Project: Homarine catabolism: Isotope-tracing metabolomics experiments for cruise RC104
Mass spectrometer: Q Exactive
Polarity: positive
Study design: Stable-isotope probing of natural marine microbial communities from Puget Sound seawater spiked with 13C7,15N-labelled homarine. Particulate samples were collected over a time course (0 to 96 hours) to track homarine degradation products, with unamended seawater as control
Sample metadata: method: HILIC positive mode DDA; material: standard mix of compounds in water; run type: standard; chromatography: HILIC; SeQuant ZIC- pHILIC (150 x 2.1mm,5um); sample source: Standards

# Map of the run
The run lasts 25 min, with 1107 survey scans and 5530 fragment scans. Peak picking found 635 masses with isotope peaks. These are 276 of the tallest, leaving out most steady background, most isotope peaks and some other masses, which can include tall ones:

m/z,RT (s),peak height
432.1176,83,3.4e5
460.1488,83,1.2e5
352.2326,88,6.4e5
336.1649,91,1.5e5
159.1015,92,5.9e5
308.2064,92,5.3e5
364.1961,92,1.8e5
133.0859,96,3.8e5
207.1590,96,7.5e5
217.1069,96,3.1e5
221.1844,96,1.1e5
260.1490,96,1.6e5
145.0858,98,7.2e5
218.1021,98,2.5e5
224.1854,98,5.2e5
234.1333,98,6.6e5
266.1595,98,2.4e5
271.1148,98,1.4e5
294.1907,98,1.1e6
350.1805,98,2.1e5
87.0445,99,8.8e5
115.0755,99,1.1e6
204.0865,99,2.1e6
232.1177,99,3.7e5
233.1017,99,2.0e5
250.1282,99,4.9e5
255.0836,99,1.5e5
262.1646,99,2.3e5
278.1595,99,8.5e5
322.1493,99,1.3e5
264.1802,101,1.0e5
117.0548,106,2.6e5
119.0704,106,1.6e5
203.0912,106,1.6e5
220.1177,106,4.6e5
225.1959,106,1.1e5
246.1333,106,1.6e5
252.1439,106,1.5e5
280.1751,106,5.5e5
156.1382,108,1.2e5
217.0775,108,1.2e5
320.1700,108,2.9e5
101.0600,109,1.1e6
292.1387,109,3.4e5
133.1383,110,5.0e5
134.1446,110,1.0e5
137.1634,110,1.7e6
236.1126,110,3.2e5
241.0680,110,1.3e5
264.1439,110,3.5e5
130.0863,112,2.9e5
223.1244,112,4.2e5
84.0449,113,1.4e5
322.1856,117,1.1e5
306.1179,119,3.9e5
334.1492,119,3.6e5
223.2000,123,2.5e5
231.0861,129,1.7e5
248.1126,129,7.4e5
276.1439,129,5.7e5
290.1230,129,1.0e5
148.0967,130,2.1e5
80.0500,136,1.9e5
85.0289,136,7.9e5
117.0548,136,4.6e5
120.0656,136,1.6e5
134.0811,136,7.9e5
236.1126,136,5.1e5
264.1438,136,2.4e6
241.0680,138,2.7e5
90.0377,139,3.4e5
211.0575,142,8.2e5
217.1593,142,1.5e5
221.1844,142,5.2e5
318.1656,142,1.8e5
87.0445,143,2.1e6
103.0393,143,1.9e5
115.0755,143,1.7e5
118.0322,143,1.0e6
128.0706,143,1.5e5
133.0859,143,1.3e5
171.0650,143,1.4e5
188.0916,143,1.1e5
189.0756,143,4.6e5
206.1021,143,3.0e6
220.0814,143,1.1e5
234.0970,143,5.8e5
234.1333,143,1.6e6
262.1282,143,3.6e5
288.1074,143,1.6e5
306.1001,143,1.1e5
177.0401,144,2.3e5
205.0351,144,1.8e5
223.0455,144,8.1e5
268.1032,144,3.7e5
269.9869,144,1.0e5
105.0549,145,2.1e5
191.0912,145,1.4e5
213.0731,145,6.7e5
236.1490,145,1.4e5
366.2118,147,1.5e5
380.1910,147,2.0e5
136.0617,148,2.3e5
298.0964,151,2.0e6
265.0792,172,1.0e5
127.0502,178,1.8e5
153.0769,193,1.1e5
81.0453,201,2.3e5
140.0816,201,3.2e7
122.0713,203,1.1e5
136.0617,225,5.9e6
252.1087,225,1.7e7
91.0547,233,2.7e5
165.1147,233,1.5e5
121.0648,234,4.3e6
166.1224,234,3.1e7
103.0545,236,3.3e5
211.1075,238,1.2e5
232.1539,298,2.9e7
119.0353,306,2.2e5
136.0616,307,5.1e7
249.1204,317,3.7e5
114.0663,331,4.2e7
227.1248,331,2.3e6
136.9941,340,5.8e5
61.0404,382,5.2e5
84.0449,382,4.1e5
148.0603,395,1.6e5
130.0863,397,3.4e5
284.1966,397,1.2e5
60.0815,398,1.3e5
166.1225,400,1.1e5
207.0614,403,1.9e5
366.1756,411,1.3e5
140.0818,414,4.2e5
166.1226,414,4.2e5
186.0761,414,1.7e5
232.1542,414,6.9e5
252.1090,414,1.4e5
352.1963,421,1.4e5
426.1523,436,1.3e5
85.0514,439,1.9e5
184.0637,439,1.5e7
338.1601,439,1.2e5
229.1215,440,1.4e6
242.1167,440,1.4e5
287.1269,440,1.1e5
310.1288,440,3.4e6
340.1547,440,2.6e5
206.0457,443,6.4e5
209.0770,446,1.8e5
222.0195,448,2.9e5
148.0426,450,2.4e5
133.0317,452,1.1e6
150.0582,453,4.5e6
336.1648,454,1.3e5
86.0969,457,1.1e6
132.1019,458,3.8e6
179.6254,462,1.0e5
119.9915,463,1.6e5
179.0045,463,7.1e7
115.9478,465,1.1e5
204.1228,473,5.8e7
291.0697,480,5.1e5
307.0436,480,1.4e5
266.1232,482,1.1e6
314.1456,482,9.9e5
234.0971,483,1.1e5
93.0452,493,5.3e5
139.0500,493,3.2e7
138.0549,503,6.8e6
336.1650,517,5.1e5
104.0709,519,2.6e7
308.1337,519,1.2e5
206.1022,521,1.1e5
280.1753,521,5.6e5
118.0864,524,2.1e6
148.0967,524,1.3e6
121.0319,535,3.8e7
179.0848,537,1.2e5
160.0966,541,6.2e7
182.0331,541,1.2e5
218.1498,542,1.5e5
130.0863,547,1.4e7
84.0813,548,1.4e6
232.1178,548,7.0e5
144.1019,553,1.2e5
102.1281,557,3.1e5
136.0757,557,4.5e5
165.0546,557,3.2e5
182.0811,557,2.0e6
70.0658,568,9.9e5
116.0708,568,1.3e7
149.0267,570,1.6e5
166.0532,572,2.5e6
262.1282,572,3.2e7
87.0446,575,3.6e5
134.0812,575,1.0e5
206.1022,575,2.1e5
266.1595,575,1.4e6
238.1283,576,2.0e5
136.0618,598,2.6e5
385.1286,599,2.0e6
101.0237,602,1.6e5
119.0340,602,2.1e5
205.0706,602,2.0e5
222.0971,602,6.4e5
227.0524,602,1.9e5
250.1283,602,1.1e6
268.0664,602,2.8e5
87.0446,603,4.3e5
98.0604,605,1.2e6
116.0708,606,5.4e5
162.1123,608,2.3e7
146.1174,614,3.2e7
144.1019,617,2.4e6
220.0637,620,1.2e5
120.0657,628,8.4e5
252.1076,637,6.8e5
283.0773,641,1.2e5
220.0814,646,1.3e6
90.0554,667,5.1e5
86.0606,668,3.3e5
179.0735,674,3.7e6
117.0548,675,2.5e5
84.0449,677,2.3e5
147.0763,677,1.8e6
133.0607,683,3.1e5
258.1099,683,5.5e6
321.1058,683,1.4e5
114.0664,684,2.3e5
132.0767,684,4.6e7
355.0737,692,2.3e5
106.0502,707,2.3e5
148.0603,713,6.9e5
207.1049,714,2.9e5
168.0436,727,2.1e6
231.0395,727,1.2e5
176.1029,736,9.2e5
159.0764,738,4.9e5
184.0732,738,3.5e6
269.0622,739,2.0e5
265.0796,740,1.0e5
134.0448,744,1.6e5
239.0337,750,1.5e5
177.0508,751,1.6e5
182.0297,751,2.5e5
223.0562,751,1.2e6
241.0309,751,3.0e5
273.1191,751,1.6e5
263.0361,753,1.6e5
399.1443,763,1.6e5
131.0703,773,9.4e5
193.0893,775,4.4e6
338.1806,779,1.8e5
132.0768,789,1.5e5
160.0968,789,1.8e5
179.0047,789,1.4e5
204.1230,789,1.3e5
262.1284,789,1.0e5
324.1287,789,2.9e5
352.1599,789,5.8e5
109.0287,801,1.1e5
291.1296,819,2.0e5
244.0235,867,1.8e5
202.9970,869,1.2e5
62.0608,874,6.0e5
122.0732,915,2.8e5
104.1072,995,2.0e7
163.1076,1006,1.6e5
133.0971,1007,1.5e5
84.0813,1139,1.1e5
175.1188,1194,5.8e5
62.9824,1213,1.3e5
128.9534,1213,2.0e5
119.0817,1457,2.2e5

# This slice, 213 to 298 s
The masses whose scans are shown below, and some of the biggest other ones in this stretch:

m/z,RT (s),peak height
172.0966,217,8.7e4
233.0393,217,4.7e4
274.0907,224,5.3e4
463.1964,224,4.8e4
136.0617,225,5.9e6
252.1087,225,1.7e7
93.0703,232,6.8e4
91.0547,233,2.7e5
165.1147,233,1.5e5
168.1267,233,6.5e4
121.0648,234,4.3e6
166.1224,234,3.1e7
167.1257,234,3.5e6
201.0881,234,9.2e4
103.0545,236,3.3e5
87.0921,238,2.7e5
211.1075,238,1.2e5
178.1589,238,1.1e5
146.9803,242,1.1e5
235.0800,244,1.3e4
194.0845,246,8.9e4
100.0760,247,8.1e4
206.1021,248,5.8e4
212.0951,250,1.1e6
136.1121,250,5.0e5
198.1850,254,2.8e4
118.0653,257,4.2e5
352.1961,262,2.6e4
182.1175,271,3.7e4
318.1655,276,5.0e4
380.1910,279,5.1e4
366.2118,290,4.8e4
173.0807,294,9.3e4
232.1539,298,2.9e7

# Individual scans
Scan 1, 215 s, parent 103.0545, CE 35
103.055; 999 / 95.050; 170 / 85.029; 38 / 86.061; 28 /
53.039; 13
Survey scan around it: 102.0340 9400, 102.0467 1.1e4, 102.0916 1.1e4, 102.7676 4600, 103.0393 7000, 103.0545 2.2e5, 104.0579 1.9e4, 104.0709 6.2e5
Ion formula C8H7+; adduct and structure open. This scan alone may not settle the call.

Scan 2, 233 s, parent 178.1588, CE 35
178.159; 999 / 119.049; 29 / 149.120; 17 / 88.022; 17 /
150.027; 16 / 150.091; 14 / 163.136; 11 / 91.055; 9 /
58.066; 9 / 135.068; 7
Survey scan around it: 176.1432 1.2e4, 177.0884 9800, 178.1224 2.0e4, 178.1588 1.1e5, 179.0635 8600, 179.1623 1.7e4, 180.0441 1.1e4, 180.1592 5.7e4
Ion formula probably C12H20N+.

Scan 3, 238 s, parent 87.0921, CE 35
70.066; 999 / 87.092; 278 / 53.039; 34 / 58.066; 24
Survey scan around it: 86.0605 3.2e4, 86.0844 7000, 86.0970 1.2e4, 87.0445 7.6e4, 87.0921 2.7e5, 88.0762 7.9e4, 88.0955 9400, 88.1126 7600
Ion C4H11N2+, likely [M+H]+ of C4H10N2; structure open. (p = 0.85).
Chance of each structure for C4H10N2 [M+H]+:
2-methylprop-1-ene-1,1-diamine, CC(C)=C(N)N 0.11
1-imino-2-methylpropan-2-amine, CC(C)(N)C=N 0.04
but-3-ene-1,1-diamine, C=CCC(N)N 0.04
2-(methylideneamino)propan-2-amine, C=NC(C)(C)N 0.04
pyrrolidin-3-amine, NC1CCNC1 0.03
something else 0.74
Fragment ions:
70.066 C4H8N+ loss of NH3
87.092 C4H11N2+ precursor

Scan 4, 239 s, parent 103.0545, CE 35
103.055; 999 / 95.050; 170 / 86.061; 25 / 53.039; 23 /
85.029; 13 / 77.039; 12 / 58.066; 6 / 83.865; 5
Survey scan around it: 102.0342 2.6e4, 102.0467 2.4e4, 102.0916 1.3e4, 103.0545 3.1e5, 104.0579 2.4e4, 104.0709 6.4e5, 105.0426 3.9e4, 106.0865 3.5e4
Ion formula C8H7+; adduct and structure open.

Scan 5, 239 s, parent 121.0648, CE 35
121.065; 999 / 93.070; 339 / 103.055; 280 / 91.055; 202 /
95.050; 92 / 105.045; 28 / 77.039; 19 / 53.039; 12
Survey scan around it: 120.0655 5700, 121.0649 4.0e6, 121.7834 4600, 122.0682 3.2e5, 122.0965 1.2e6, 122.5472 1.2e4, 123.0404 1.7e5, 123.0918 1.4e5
Ion formula C8H9O+; adduct and structure open. (p = 1.00).
Fragment ions:
77.039 C6H5+ loss of C2H4O
91.055 C7H7+ loss of CH2O
93.070 C7H9+ loss of CO
95.050 C6H7O+ loss of C2H2
103.055 C8H7+ loss of H2O
121.065 C8H9O+ precursor

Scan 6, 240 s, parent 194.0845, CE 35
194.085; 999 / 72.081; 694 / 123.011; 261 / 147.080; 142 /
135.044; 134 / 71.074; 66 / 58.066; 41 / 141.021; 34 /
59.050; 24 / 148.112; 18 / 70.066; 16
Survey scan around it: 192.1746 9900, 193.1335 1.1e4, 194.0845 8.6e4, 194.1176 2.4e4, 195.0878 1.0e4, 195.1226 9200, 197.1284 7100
Ion formula probably C7H16NO3S+. (p = 0.77).
Fragment ions:
58.066 C3H8N+
72.081 C4H10N+
123.011 C3H7O3S+ loss of C4H9N
194.085 C7H16NO3S+ precursor

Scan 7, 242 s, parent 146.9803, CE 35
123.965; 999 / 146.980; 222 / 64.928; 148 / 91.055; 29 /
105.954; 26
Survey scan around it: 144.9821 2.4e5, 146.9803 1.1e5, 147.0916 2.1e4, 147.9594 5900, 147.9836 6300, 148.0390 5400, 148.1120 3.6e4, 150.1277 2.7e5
Likely magnesium adduct ion: MgC2H4N2O2Cl+. (p = 0.69)

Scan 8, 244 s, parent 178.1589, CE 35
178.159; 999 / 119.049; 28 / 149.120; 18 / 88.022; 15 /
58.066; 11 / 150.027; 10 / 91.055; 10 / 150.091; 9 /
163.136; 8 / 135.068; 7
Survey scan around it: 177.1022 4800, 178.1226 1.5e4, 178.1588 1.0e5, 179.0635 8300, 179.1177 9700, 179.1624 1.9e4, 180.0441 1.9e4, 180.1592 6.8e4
Ion formula probably C12H20N+.

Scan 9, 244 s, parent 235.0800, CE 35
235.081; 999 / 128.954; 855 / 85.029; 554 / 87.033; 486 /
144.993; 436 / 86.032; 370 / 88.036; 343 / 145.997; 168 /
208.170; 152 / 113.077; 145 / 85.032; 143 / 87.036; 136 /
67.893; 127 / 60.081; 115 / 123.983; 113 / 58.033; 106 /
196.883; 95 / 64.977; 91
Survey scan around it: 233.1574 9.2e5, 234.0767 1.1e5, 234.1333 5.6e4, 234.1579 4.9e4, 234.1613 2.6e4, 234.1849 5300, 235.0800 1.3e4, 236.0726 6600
Ion formula probably C7H17NNaO4S+. The selected precursor is its M+1 isotope peak.

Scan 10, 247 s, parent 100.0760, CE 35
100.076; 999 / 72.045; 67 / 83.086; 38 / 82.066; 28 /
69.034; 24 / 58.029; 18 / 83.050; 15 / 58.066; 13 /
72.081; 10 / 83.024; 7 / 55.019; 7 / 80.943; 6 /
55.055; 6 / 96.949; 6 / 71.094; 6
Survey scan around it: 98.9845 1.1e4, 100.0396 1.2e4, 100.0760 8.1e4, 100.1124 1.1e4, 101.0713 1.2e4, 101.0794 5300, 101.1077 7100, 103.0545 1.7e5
Ion C5H10NO+, likely [M+H]+ of C5H9NO; structure open. (p = 0.87).
Chance of each structure for C5H9NO [M+H]+:
Butyl isocyanate, CCCCN=C=O 0.16
4-ethylazetidin-2-one, CCC1CC(=O)N1 0.07
something else 0.77
Fragment ions:
55.019 C3H3O+ loss of C2H7N
55.055 C4H7+ loss of CH3NO
58.029 C2H4NO+ loss of C3H6
58.066 C3H8N+ loss of C2H2O
69.034 C4H5O+ loss of CH5N
72.045 C3H6NO+ loss of C2H4
72.081 C4H10N+ loss of CO
82.066 C5H8N+ loss of H2O
83.050 C5H7O+ loss of NH3
100.076 C5H10NO+ precursor

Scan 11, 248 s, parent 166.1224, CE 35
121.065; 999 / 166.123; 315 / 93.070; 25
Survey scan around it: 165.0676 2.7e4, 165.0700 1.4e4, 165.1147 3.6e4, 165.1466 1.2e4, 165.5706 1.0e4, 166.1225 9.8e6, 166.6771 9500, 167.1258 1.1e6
Ion formula C10H16NO+; adduct and structure open. (p = 1.00).
Fragment ions:
121.065 C8H9O+ loss of C2H7N
166.123 C10H16NO+ precursor

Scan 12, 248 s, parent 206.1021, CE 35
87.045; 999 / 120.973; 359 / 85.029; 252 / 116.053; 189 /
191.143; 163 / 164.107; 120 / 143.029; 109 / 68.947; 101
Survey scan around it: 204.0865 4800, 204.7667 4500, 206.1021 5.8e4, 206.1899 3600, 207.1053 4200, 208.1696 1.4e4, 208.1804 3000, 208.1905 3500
Ion formula probably C8H16NO5+. This spectrum alone may not be enough to confirm it. (p = 0.83).
Fragment ions:
85.029 C4H5O2+
87.045 C4H7O2+

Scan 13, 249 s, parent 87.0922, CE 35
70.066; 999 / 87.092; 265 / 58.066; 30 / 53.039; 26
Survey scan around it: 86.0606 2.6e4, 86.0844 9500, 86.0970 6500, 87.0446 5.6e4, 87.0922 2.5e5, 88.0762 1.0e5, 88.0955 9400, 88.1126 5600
Ion C4H11N2+, likely [M+H]+ of C4H10N2; structure open. (p = 0.85).
Chance of each structure for C4H10N2 [M+H]+:
2-methylprop-1-ene-1,1-diamine, CC(C)=C(N)N 0.11
1-imino-2-methylpropan-2-amine, CC(C)(N)C=N 0.04
but-3-ene-1,1-diamine, C=CCC(N)N 0.04
2-(methylideneamino)propan-2-amine, C=NC(C)(C)N 0.04
pyrrolidin-3-amine, NC1CCNC1 0.03
something else 0.74
Fragment ions:
70.066 C4H8N+ loss of NH3
87.092 C4H11N2+ precursor

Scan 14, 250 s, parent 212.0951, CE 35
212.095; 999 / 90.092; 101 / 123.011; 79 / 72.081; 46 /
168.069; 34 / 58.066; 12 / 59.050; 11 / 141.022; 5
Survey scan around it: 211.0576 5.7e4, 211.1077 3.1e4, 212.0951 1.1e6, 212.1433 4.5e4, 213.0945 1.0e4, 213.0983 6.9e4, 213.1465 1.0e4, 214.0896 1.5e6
Ion formula C7H18NO4S+; adduct and structure open. (p = 1.00). Class: Organic sulfonic acids and derivatives.
Fragment ions:
58.066 C3H8N+
59.050 C3H7O+
72.081 C4H10N+
90.092 C4H12NO+
123.011 C3H7O3S+ loss of C4H11NO
141.022 C3H9O4S+ loss of C4H9N
168.069 C5H14NO3S+ loss of C2H4O
212.095 C7H18NO4S+ precursor

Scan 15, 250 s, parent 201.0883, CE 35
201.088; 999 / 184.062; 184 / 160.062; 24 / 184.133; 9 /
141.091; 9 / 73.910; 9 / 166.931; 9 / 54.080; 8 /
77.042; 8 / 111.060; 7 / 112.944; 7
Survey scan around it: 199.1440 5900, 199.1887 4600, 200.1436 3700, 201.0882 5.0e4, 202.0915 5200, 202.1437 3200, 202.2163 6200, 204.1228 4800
Ion C9H9N6+, likely [M+H]+ of C9H8N6; structure open. This scan alone may not settle the call. (p = 0.75).
Fragment ions:
160.062 C7H6N5+ loss of C2H3N
184.062 C9H6N5+ loss of NH3
201.088 C9H9N6+ precursor

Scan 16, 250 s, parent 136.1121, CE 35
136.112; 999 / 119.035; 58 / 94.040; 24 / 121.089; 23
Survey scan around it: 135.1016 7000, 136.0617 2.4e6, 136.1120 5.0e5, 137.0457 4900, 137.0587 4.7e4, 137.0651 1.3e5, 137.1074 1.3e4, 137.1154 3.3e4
Ion formula probably C9H14N+. The spectrum may be mixed.

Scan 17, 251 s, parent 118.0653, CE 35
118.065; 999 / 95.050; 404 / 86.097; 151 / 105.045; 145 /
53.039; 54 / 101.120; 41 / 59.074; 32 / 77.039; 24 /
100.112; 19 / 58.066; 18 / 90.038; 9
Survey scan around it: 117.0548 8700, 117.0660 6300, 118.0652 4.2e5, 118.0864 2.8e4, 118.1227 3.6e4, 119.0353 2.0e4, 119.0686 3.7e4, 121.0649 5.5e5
Ion formula C8H8N+; adduct and structure open.

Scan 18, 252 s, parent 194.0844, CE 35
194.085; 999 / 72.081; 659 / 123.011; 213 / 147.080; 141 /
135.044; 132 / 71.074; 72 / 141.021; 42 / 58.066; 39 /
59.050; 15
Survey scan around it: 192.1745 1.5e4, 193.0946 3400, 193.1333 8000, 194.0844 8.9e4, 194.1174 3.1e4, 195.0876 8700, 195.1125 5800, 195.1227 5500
Ion formula probably C7H16NO3S+. (p = 0.77).
Fragment ions:
58.066 C3H8N+
72.081 C4H10N+
123.011 C3H7O3S+ loss of C4H9N
194.085 C7H16NO3S+ precursor

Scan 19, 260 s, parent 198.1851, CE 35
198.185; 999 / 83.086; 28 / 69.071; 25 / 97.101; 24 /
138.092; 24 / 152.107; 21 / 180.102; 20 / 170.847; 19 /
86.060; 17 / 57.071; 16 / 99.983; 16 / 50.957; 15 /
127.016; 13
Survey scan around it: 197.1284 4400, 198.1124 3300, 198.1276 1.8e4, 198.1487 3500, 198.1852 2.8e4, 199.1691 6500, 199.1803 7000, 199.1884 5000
Ion formula C12H24NO+; adduct and structure open.

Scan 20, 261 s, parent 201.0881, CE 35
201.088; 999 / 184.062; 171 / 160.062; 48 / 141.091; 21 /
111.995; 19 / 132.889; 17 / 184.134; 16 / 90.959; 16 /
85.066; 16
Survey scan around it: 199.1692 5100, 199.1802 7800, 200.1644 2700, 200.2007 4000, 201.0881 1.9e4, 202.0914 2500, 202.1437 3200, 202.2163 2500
Mass differences fit NH3 to 184.062. Ranked ion formulas (unconfirmed): C9H9N6+, score 0.83. Top candidate: [M+H]+ of C9H8N6. Assuming C9H9N6+: peaks explained: 184.062 C9H6N5+, 160.062 C7H6N5+. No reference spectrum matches.

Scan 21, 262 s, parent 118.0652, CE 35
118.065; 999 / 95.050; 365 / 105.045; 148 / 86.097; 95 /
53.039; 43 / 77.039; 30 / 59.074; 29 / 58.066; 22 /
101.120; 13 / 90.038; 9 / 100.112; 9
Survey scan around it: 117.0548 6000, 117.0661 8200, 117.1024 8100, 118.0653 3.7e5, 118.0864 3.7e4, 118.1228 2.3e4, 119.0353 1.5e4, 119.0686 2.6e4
Ion formula probably C8H8N+.

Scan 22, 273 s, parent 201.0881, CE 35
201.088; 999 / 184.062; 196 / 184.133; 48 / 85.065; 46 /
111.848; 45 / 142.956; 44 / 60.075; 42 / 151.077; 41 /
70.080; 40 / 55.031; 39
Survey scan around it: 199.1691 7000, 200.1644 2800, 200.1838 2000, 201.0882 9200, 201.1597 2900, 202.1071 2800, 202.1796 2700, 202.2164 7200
Mass differences fit NH3 to 184.062, C6H10O4 to 55.031. Low-mass fragments fit 85.065 C5H9O+. Formula: undetermined. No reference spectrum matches.

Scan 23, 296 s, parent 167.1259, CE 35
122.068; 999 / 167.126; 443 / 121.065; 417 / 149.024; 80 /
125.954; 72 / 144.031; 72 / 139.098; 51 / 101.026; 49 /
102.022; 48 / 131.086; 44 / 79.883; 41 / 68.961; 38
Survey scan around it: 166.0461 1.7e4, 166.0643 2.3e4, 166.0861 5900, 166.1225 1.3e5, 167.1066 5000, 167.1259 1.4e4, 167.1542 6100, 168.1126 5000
Mass differences fit C2H7N to 122.068. Formula: undetermined. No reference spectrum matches.

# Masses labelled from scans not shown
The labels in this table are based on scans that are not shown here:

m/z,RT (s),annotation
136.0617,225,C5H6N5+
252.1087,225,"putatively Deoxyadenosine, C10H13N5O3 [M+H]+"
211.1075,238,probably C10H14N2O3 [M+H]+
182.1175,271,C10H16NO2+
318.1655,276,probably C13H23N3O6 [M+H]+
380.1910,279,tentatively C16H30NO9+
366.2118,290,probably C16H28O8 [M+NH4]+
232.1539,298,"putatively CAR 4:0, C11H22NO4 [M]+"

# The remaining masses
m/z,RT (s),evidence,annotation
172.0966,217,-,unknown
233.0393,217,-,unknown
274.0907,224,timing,probably [M+Na]+ of the molecule that gives 252.1087 (putatively Deoxyadenosine)
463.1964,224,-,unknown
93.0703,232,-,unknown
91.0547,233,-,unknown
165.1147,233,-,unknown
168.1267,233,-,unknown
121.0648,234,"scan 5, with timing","C8H9O+, probably an in-source fragment of the molecule that gives 166.1224 (C10H16NO+)"
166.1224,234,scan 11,C10H16NO+
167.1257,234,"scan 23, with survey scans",probably an isotope peak of 166.1224
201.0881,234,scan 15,probably C9H8N6 [M+H]+
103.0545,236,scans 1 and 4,probably C8H7+
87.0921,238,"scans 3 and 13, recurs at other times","probably C4H10N2 [M+H]+ (perhaps background, or a peak's tail)"
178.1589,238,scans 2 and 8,tentatively C12H20N+
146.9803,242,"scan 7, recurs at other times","probably a magnesium adduct ion (perhaps background, or a peak's tail)"
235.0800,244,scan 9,perhaps an isotope peak of C7H17NNaO4S+
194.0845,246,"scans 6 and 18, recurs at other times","tentatively C7H16NO3S+ (perhaps background, or a peak's tail)"
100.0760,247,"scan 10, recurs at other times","probably C5H9NO [M+H]+ (perhaps background, or a peak's tail)"
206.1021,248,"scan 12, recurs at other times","tentatively C8H16NO5+ (perhaps background, or a peak's tail)"
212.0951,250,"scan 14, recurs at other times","C7H18NO4S+ (perhaps background, or a peak's tail)"
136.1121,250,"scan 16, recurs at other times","tentatively C9H14N+ (the spectrum may be mixed) (perhaps background, or a peak's tail)"
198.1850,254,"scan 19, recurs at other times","probably C12H24NO+ (perhaps background, or a peak's tail)"
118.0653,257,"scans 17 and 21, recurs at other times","probably C8H8N+ (perhaps background, or a peak's tail)"
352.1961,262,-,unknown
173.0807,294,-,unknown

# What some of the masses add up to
- At 225 s, 2 masses probably come from one molecule, putatively Deoxyadenosine (C10H13N5O3): 252.1087 [M+H]+ and 274.0907 [M+Na]+.